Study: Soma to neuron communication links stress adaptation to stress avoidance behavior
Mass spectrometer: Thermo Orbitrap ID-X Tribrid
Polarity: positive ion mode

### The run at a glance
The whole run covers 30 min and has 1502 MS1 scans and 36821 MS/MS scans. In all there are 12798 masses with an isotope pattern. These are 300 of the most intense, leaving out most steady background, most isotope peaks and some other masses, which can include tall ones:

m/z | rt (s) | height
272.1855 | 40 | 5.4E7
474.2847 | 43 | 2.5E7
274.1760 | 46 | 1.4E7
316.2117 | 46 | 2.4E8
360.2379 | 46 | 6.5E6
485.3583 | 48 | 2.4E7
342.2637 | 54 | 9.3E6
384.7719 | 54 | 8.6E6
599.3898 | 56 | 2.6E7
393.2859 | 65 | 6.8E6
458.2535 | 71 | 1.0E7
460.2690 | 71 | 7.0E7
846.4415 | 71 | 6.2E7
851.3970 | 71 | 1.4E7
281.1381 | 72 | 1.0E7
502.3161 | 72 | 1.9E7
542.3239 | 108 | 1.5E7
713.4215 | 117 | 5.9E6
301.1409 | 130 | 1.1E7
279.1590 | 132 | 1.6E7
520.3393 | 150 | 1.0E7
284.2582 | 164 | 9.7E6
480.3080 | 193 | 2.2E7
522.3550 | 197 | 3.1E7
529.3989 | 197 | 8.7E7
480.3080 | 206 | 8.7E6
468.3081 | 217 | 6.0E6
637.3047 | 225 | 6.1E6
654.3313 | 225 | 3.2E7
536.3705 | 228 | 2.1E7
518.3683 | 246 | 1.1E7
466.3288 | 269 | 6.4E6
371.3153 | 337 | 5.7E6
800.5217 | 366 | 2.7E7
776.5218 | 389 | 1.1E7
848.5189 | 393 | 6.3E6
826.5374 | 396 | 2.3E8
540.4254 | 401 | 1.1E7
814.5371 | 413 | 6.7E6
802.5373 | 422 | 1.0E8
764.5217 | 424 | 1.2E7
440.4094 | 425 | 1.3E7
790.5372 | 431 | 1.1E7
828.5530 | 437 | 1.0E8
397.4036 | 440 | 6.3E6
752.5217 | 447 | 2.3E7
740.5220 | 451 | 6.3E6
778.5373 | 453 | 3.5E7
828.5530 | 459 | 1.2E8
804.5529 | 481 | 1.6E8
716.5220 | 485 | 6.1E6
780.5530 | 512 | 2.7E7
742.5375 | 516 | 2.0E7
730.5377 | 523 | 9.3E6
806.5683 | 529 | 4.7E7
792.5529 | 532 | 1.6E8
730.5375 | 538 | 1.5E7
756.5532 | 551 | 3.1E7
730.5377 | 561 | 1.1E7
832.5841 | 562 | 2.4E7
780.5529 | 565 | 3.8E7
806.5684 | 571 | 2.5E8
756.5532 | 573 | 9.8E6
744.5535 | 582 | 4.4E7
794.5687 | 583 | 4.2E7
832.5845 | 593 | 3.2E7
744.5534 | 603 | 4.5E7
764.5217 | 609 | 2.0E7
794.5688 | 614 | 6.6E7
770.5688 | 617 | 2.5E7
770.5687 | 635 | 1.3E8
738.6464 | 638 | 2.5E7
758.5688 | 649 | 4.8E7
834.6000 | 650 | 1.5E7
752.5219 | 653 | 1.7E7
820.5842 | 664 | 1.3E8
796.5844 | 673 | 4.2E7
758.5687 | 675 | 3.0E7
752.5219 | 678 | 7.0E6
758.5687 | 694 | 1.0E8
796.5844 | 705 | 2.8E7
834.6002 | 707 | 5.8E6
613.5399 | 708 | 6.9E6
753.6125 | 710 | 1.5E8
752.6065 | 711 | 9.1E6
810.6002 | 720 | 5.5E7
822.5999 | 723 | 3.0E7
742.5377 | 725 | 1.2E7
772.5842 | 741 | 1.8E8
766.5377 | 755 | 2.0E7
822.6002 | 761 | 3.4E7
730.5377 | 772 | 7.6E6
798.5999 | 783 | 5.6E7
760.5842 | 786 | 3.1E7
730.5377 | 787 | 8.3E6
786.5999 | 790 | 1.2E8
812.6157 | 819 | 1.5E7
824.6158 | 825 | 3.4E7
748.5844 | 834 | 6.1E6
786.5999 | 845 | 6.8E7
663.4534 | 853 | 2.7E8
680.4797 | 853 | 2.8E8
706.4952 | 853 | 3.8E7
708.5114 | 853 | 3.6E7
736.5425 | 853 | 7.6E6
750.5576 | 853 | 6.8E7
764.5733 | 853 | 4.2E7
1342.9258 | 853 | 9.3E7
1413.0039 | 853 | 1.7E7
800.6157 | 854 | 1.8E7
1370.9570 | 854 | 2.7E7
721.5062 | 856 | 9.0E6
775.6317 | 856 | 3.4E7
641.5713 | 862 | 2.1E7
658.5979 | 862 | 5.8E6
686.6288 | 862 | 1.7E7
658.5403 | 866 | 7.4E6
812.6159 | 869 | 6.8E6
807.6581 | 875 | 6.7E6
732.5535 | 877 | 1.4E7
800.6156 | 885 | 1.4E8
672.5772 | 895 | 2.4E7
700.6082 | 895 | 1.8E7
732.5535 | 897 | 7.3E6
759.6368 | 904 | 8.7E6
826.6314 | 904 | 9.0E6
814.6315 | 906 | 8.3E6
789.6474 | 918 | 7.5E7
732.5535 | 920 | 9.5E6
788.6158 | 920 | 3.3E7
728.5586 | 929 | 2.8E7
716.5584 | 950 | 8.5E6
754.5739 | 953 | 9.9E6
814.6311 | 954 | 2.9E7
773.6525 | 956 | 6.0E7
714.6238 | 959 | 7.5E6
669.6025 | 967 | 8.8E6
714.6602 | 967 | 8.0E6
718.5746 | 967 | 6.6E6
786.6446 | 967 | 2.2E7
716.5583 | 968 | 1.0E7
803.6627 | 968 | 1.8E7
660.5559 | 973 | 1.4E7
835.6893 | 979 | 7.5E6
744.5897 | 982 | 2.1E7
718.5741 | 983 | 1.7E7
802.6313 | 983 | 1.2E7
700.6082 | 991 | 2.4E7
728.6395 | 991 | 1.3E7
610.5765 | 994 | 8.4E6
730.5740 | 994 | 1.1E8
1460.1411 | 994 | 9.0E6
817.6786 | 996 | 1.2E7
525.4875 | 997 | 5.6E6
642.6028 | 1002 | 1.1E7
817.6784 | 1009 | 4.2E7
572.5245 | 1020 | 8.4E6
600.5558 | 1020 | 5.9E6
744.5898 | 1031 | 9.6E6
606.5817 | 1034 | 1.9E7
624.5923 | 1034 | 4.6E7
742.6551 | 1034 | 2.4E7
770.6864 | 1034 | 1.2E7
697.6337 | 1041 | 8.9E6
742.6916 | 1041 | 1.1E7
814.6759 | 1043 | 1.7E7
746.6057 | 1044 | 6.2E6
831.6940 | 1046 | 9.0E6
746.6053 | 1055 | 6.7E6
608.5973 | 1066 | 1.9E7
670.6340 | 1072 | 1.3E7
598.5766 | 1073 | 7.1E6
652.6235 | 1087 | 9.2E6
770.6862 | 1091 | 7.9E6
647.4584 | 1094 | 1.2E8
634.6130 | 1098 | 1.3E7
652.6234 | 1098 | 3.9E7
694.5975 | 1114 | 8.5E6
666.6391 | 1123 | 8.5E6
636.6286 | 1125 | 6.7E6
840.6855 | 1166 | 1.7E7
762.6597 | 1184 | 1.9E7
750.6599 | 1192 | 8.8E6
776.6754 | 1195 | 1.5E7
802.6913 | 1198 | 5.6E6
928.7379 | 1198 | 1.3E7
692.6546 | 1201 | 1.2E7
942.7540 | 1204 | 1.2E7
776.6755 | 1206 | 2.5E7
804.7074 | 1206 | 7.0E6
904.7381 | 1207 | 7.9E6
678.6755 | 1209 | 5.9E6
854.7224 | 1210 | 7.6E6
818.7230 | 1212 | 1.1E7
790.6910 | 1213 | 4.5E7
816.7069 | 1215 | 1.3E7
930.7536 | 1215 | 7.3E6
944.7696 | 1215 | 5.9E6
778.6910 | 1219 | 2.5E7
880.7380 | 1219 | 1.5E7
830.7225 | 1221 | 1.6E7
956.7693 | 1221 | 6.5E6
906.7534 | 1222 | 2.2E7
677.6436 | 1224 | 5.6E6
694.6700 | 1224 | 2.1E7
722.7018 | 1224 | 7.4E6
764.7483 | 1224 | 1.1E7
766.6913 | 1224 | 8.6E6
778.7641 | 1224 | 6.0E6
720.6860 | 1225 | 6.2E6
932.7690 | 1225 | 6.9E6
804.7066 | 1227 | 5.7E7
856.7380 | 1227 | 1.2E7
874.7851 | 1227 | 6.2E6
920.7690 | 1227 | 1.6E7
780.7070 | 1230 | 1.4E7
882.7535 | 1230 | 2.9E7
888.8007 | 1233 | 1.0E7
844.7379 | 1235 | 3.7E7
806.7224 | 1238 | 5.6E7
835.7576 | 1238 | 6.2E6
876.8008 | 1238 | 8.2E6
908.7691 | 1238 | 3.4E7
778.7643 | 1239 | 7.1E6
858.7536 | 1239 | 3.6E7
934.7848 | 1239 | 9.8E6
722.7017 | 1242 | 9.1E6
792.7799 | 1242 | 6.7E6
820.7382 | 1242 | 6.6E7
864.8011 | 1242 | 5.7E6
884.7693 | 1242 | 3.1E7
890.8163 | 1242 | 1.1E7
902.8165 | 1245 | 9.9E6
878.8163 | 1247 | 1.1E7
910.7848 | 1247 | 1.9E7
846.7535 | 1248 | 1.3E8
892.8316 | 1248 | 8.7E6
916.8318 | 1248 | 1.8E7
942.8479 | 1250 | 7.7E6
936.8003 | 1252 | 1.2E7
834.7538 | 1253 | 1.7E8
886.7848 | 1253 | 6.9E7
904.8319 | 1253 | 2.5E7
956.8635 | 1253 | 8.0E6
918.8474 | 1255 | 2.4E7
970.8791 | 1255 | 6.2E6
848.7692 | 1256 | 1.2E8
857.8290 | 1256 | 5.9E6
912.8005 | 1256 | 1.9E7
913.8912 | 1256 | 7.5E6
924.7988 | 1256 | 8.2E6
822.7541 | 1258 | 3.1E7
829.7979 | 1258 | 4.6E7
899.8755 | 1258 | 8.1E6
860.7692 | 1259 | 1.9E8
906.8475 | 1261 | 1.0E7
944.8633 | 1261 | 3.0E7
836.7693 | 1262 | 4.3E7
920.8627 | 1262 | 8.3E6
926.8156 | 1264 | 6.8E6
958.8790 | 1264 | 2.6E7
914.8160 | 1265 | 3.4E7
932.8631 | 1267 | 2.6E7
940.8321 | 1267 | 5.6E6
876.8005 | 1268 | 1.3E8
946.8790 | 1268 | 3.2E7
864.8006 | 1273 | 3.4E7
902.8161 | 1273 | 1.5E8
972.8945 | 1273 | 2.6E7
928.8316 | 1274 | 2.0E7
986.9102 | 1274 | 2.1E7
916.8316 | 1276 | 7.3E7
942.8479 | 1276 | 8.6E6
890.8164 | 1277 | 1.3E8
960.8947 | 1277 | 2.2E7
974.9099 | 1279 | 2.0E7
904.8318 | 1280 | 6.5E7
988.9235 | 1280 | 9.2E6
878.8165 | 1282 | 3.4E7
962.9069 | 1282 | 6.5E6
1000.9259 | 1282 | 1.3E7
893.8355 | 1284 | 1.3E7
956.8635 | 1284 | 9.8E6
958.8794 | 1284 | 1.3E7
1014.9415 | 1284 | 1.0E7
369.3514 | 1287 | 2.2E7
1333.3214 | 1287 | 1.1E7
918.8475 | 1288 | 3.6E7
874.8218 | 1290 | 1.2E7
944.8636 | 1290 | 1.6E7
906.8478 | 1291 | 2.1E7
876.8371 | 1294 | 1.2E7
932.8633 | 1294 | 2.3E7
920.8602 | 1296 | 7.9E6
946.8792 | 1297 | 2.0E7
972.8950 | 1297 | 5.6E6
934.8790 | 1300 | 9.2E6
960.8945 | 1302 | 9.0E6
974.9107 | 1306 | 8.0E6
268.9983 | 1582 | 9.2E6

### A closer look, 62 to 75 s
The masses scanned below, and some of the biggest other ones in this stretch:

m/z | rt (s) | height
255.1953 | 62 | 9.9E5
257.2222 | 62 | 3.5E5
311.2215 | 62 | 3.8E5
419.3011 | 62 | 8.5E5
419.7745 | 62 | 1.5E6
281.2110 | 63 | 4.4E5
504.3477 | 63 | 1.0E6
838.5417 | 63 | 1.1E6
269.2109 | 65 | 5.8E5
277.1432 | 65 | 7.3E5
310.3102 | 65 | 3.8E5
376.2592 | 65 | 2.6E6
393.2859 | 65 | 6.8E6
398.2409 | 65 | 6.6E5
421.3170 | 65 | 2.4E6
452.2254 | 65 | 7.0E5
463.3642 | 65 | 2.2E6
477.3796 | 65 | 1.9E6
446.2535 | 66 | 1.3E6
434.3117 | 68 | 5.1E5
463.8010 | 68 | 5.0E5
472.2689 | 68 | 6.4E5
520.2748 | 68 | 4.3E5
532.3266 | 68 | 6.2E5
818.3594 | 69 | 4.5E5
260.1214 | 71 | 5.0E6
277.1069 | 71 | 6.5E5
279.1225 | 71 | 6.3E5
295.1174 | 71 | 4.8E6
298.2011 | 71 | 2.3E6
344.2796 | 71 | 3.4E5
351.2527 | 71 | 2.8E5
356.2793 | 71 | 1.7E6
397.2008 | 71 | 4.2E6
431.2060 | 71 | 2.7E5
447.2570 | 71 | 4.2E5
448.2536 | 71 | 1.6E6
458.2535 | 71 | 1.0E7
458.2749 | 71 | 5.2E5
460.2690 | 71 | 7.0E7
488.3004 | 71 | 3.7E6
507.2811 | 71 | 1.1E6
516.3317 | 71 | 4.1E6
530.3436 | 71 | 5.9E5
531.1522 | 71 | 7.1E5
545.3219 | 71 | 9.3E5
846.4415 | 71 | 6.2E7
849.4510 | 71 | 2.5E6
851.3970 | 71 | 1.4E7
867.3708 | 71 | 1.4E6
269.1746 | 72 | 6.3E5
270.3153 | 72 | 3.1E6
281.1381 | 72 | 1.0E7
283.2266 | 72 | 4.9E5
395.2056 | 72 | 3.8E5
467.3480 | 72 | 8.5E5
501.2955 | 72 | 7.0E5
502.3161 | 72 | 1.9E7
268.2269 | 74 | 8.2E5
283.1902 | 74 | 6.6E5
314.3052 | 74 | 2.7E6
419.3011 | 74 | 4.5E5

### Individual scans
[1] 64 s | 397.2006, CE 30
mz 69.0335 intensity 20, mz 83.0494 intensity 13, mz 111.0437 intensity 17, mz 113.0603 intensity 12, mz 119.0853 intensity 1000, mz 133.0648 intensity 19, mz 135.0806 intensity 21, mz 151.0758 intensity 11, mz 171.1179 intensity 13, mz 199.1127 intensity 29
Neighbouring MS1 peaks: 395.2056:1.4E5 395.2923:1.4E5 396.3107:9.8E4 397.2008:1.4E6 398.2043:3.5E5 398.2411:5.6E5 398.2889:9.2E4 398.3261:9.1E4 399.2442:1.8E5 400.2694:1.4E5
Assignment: Composition C24H29O5+; not identified further. Confidence 0.96.
Assigned peaks:
119.0853: C9H11+
Possible structures for C24H30O6 [M+H-H2O]+ (probability):
Dimethyldibenzylidene sorbitol, Cc1ccc(C2OC3COC(c4ccc(C)c(C)c4)OC3C(C(O)CO)O2)cc1C 0.21
Cc1ccc(C)c(C2OC3COC(c4cc(C)ccc4C)OC3C(C(O)CO)O2)c1 0.07
none of these 0.72

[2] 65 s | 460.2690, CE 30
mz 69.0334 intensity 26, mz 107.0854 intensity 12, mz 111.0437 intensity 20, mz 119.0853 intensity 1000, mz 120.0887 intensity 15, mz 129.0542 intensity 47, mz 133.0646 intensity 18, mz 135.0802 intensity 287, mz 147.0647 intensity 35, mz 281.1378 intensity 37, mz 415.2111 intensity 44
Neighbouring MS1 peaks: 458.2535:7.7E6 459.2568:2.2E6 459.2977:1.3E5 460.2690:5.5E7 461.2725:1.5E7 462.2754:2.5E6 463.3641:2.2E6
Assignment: Level 4: C26H38NO6+.
Assigned peaks:
415.2111: C24H31O6+ (C2H7N lost)
135.0802: C9H11O+
129.0542: C6H9O3+
119.0853: C9H11+

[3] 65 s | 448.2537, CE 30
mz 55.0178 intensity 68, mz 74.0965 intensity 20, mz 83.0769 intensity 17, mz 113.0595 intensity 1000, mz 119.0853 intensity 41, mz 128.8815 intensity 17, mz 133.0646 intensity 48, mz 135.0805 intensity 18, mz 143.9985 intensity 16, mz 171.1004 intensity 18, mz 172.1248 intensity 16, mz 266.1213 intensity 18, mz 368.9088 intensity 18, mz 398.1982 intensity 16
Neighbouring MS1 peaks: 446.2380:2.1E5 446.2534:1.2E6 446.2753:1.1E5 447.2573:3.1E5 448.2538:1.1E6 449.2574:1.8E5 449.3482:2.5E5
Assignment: Best ion formula, uncertain: C21H38NO9+. This ion alone may not settle the call. Confidence 0.82.
Assigned peaks:
133.0646: C9H9O+
119.0853: C9H11+
113.0595: C6H9O2+
55.0178: C3H3O+

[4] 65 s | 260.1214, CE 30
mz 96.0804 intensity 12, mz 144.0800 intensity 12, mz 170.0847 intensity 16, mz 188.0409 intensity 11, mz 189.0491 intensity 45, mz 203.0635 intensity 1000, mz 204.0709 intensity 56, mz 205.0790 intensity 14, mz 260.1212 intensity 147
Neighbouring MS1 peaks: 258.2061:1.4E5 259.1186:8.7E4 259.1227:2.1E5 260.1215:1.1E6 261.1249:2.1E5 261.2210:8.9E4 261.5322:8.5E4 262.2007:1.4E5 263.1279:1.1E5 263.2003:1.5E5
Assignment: Formula only (level 4): ion C14H18N3S+; adduct uncertain.
Assigned peaks:
260.1212: C14H18N3S+ precursor
203.0635: C11H11N2S+ (C3H7N lost)

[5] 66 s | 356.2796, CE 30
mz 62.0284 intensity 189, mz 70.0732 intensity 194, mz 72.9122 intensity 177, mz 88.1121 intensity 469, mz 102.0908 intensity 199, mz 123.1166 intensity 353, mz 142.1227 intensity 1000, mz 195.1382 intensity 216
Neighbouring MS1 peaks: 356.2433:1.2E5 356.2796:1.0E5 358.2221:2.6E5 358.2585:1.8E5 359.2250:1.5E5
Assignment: Best ion formula, uncertain: C20H38NO4+. Confidence 0.79. The spectrum may be mixed.
Assigned peaks:
195.1382: C12H19O2+ (C8H19NO2 lost)
142.1227: C8H16NO+
123.1166: C9H15+
102.0908: C5H12NO+
88.1121: C5H14N+
Possible structures for C20H37NO4 [M+H]+ (probability):
8-(12-oxododecanoylamino)octanoic acid, O=CCCCCCCCCCCC(=O)NCCCCCCCC(=O)O 0.10
4-(2-oxododecanoylamino)octanoic acid, CCCCCCCCCCC(=O)C(=O)NC(CCCC)CCC(=O)O 0.06
none of these 0.84

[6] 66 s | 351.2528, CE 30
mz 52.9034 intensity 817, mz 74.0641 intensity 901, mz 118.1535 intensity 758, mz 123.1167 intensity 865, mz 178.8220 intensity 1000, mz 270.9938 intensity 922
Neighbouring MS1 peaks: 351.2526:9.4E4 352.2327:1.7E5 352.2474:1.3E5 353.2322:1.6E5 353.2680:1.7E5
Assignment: Best ion formula, uncertain: C21H35O4+. This scan alone may not settle the call. Much of the strong signal is not assigned to this ion.

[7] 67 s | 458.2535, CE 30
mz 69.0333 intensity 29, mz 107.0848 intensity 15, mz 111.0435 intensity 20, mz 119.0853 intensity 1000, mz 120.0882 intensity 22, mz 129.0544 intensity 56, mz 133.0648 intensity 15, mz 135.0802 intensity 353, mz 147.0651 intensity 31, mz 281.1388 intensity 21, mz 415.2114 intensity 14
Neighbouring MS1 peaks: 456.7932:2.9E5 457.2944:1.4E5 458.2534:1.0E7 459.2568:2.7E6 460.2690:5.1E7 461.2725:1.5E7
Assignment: Formula only (level 4): ion C26H36NO6+; adduct uncertain.
Assigned peaks:
135.0802: C9H11O+
129.0544: C6H9O3+
119.0853: C9H11+

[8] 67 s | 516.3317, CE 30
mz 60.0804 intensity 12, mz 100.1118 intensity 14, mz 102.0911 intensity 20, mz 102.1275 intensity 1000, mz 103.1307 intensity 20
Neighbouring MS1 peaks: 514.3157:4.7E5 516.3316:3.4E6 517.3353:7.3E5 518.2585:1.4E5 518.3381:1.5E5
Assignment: Small ions: 102.1275 C6H16N+. Ranked ion formulas (unconfirmed): C30H46NO6+ 0.88. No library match.

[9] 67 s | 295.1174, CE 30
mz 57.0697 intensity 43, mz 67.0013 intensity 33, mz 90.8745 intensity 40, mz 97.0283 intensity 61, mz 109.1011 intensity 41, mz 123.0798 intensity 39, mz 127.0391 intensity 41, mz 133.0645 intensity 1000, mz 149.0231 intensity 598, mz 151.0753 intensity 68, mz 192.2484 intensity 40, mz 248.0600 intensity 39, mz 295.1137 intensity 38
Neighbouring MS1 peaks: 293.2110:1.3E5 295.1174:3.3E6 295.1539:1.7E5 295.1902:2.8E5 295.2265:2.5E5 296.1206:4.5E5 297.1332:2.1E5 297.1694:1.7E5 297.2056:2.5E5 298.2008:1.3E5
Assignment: Composition C15H19O6+; not identified further. Confidence 0.99.
Assigned peaks:
295.1137: C15H19O6+ precursor
151.0753: C9H11O2+ (C6H8O4 lost)
149.0231: C8H5O3+ (C7H14O3 lost)
133.0645: C9H9O+ (C6H10O5 lost)
127.0391: C6H7O3+ (C9H12O3 lost)
109.1011: C8H13+ (C7H6O6 lost)
97.0283: C5H5O2+ (C10H14O4 lost)
57.0697: C4H9+

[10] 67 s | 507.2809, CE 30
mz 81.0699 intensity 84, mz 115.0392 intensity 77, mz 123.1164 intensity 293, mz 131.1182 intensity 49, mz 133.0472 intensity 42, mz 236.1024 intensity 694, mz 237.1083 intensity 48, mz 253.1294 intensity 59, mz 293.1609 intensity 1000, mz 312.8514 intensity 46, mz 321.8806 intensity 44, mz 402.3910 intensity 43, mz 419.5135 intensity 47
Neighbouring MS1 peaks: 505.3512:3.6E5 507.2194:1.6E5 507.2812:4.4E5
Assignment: Small ions: 123.1164 C9H15+, 115.0392 C5H7O3+, 81.0699 C6H9+. Ranked ion formulas (unconfirmed): C25H39N4O7+ 0.24. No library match.

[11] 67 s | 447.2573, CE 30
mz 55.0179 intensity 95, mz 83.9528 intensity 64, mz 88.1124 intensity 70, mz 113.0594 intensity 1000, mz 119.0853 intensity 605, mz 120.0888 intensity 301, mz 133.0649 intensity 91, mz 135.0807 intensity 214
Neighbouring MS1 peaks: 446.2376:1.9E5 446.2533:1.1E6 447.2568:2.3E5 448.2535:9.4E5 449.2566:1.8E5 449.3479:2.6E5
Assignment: Ion C25H36NO6+, likely [M+NH4]+ of C25H32O6; structure open. The selected precursor is its M+1 isotope peak. Confidence 0.82.

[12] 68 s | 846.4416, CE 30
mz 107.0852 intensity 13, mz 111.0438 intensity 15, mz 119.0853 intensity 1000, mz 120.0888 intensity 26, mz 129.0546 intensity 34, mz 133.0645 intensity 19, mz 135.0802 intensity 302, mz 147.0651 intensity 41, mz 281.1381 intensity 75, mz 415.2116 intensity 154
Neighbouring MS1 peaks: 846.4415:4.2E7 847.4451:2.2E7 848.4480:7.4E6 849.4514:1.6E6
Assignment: Best ion formula, uncertain: C48H64NO12+. This ion alone may not settle the call. Confidence 0.73.
Assigned peaks:
415.2116: C24H31O6+
281.1381: C15H21O5+
147.0651: C6H11O4+
135.0802: C9H11O+
119.0853: C9H11+

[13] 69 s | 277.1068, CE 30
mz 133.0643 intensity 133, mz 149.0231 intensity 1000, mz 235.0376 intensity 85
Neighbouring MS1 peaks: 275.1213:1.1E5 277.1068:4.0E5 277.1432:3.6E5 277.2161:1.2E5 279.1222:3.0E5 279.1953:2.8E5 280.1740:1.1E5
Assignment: Composition C15H17O5+; not identified further. Confidence 0.98.
Assigned peaks:
149.0231: C8H5O3+ (C7H12O2 lost)
133.0643: C9H9O+ (C6H8O4 lost)

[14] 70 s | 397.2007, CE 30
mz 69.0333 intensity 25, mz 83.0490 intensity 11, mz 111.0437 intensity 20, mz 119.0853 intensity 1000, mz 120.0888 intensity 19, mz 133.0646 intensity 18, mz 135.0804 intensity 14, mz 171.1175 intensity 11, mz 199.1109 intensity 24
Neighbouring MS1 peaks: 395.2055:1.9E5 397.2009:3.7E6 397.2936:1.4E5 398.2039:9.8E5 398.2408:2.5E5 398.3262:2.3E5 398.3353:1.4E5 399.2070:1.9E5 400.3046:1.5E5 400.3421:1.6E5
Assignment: Composition C24H29O5+; not identified further. Confidence 0.96.
Assigned peaks:
119.0853: C9H11+

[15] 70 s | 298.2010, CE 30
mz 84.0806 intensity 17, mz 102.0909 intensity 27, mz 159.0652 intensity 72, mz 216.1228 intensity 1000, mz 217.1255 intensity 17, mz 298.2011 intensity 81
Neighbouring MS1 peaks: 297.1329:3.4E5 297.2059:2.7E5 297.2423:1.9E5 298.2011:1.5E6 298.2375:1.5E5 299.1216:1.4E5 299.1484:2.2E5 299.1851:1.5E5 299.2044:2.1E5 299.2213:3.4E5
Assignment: Composition C16H28NO4+; not identified further. Confidence 1.00.
Assigned peaks:
298.2011: C16H28NO4+ precursor
216.1228: C10H18NO4+ (C6H10 lost)
159.0652: C7H11O4+ (C9H17N lost)

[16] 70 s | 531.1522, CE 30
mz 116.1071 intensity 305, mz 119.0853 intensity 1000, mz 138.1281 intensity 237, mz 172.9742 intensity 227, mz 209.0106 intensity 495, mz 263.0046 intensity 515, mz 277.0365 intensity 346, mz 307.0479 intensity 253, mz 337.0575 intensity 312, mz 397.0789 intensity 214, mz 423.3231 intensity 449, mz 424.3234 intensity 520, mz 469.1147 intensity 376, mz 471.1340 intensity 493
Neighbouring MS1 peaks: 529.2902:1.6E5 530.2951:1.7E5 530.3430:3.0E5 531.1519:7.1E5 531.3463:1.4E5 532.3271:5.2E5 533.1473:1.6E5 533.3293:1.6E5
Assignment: Small ions: 119.0853 C9H11+, 116.1071 C6H14NO+. No confident formula. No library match.

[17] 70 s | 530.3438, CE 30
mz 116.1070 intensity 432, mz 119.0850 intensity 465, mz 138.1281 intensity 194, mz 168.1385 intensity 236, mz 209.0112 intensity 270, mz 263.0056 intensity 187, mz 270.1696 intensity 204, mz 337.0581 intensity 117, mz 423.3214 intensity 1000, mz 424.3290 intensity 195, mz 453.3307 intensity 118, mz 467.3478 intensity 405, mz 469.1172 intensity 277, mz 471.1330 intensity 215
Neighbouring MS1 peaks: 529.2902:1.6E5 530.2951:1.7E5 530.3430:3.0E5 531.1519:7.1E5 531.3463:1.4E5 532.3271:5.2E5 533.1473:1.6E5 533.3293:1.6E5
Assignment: Small ions: 119.0850 C9H11+, 116.1070 C6H14NO+. No confident formula. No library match.

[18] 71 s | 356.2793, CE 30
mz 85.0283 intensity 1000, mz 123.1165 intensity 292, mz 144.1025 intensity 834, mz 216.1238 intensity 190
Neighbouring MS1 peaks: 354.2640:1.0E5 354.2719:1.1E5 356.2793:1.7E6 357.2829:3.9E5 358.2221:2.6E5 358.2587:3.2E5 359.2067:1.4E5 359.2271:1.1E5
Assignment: Composition C20H38NO4+; not identified further. Confidence 1.00. Class: Fatty Acyls.
Assigned peaks:
144.1025: C7H14NO2+
123.1165: C9H15+
85.0283: C4H5O2+

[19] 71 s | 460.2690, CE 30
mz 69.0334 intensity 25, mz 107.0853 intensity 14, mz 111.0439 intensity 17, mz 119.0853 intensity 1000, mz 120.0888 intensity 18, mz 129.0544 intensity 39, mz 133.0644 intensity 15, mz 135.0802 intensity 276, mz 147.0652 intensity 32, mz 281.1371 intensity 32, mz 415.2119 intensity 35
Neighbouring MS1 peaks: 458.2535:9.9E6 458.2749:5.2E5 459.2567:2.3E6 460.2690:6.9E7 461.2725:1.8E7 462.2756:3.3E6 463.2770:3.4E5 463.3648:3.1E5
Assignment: The ion is best explained as C26H38NO6+.
Assigned peaks:
135.0802: C9H11O+
119.0853: C9H11+

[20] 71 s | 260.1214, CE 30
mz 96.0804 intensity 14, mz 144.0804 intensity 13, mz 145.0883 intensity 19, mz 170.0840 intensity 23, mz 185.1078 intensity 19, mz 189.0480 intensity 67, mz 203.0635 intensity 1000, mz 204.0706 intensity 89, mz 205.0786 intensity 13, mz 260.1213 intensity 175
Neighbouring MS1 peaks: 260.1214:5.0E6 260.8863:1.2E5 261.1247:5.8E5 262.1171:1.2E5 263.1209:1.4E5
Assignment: The ion is best explained as C14H18N3S+.
Assigned peaks:
260.1213: C14H18N3S+ precursor
203.0635: C11H11N2S+ (C3H7N lost)
189.0480: C10H9N2S+ (C4H9N lost)

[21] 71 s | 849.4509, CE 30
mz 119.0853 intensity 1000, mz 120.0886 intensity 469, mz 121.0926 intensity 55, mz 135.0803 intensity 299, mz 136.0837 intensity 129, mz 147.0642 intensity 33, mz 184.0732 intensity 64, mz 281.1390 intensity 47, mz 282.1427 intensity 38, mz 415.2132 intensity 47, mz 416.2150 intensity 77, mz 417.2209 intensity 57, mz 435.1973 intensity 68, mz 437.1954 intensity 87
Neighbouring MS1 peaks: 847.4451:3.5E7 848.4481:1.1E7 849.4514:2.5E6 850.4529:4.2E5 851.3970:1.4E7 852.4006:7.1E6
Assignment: Small ions: 135.0803 C9H11O+, 119.0853 C9H11+. No confident formula. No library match.

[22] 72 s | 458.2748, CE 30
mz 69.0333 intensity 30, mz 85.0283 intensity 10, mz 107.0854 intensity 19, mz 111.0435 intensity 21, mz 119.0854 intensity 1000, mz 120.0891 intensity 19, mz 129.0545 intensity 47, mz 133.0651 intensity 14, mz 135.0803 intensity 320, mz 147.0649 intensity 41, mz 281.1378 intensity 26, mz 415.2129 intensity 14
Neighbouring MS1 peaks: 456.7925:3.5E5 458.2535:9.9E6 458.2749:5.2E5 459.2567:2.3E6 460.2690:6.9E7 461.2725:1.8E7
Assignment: Ranked ion formulas (unconfirmed): C23H40NO8+ 0.88. Assuming C23H40NO8+: assigned ions: 147.0649 C6H11O4+, 135.0803 C9H11O+, 129.0545 C6H9O3+, 119.0854 C9H11+. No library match. The spectrum may be mixed.

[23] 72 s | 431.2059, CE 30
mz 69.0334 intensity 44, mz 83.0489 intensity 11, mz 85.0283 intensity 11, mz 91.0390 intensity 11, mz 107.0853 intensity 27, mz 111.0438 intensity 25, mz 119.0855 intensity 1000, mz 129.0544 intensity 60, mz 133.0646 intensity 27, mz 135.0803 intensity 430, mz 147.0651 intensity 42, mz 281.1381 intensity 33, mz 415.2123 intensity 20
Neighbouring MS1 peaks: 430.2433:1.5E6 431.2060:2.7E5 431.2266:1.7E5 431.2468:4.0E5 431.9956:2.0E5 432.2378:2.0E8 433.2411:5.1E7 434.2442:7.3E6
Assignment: Best ion formula, uncertain: C24H31O7+. Confidence 0.63. The spectrum may be mixed.
Assigned peaks:
147.0651: C6H11O4+
135.0803: C9H11O+
129.0544: C6H9O3+
119.0855: C9H11+
69.0334: C4H5O+

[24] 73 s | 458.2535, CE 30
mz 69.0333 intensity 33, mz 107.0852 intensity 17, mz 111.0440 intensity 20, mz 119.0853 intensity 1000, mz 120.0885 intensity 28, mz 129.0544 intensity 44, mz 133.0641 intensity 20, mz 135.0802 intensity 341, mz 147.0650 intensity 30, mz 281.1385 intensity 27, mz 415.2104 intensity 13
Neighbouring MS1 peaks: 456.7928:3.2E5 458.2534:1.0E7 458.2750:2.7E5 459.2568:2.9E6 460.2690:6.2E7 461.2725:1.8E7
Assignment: The ion is best explained as C26H36NO6+.
Assigned peaks:
135.0802: C9H11O+
129.0544: C6H9O3+
119.0853: C9H11+

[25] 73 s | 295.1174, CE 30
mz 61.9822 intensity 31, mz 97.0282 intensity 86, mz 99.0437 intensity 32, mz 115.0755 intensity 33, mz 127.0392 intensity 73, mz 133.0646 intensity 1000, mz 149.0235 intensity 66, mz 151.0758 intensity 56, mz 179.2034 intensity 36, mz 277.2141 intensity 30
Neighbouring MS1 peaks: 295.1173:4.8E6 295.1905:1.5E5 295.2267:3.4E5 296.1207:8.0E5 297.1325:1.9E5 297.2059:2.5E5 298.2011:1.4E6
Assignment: Composition C15H19O6+; not identified further. Confidence 0.99.
Assigned peaks:
151.0758: C9H11O2+ (C6H8O4 lost)
149.0235: C8H5O3+ (C7H14O3 lost)
133.0646: C9H9O+ (C6H10O5 lost)
127.0392: C6H7O3+ (C9H12O3 lost)
97.0282: C5H5O2+ (C10H14O4 lost)

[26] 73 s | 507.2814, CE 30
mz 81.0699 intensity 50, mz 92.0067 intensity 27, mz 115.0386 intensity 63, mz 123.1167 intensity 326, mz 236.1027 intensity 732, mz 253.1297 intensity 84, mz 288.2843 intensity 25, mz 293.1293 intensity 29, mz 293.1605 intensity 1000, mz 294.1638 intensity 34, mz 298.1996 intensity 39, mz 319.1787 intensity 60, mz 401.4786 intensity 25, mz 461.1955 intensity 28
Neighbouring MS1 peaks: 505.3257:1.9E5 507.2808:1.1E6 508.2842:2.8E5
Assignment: Small ions: 123.1167 C9H15+, 115.0386 C5H7O3+, 81.0699 C6H9+. No confident formula. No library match.

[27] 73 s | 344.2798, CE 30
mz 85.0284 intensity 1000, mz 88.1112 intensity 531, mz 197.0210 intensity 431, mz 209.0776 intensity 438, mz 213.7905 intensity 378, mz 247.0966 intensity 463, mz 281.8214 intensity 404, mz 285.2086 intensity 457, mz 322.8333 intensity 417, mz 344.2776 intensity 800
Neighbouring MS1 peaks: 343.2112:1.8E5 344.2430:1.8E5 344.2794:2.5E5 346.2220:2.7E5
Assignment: Best ion formula, uncertain: C19H38NO4+. This scan alone may not settle the call.

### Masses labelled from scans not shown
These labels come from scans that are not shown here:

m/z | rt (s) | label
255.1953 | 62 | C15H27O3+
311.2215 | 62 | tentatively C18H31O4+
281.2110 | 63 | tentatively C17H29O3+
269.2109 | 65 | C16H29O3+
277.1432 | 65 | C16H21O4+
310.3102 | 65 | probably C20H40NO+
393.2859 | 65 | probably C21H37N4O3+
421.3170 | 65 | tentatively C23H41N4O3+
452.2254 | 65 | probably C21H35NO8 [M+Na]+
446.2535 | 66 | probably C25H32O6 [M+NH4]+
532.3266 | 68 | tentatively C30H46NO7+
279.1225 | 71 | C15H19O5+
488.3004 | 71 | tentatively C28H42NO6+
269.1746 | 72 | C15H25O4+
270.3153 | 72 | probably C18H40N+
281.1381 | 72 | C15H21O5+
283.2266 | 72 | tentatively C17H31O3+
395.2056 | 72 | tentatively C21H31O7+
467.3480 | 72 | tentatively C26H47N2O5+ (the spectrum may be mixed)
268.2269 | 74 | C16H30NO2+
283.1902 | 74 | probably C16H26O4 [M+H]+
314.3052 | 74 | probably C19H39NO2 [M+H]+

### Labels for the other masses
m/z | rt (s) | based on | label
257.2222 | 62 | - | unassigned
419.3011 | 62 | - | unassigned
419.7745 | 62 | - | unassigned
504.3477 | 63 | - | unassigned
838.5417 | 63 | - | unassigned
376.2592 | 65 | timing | probably [M+H]+ of the molecule that gives 393.2859 (C21H33N3O3)
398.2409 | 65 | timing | probably [M+Na]+ of the molecule that gives 393.2859 (C21H33N3O3)
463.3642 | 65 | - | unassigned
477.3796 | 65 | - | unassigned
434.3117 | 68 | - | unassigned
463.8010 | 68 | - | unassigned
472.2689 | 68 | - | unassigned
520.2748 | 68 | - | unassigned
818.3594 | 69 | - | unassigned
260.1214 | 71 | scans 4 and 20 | C14H18N3S+
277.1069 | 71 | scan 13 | C15H17O5+
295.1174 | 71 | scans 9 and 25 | C15H19O6+
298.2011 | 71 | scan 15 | C16H28NO4+
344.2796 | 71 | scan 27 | tentatively C19H38NO4+
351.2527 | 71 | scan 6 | tentatively C21H35O4+ (the spectrum may be mixed)
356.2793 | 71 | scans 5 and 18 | tentatively C20H38NO4+ (the spectrum may be mixed)
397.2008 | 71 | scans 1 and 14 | C24H29O5+
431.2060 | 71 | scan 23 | tentatively C24H31O7+ (the spectrum may be mixed)
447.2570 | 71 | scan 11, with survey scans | probably an isotope peak of 446.2535
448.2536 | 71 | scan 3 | tentatively C21H38NO9+
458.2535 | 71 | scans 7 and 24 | C26H36NO6+
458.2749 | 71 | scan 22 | unassigned
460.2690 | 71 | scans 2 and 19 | C26H38NO6+
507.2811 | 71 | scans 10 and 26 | unassigned
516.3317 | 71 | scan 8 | unassigned
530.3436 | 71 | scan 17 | unassigned
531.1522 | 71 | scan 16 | unassigned
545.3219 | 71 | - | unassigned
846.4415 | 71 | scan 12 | tentatively C48H64NO12+, which with 851.3970 and 867.3708 fits [M+NH4]+ of C48H60O12
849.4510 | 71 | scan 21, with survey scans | probably an isotope peak of 846.4415
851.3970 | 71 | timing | probably [M+Na]+ of the molecule that gives 846.4415 (tentatively C48H60O12)
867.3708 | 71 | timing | probably [M+K]+ of the molecule that gives 846.4415 (tentatively C48H60O12)
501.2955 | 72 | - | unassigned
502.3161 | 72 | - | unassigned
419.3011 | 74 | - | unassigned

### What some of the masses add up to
- At 65 s, 3 masses probably come from one molecule, C21H33N3O3: 393.2859 [M+NH4]+, 376.2592 [M+H]+ and 398.2409 [M+Na]+.
- At 71 s, 3 masses probably come from one molecule, C48H60O12: 846.4415 [M+NH4]+, 851.3970 [M+Na]+ and 867.3708 [M+K]+.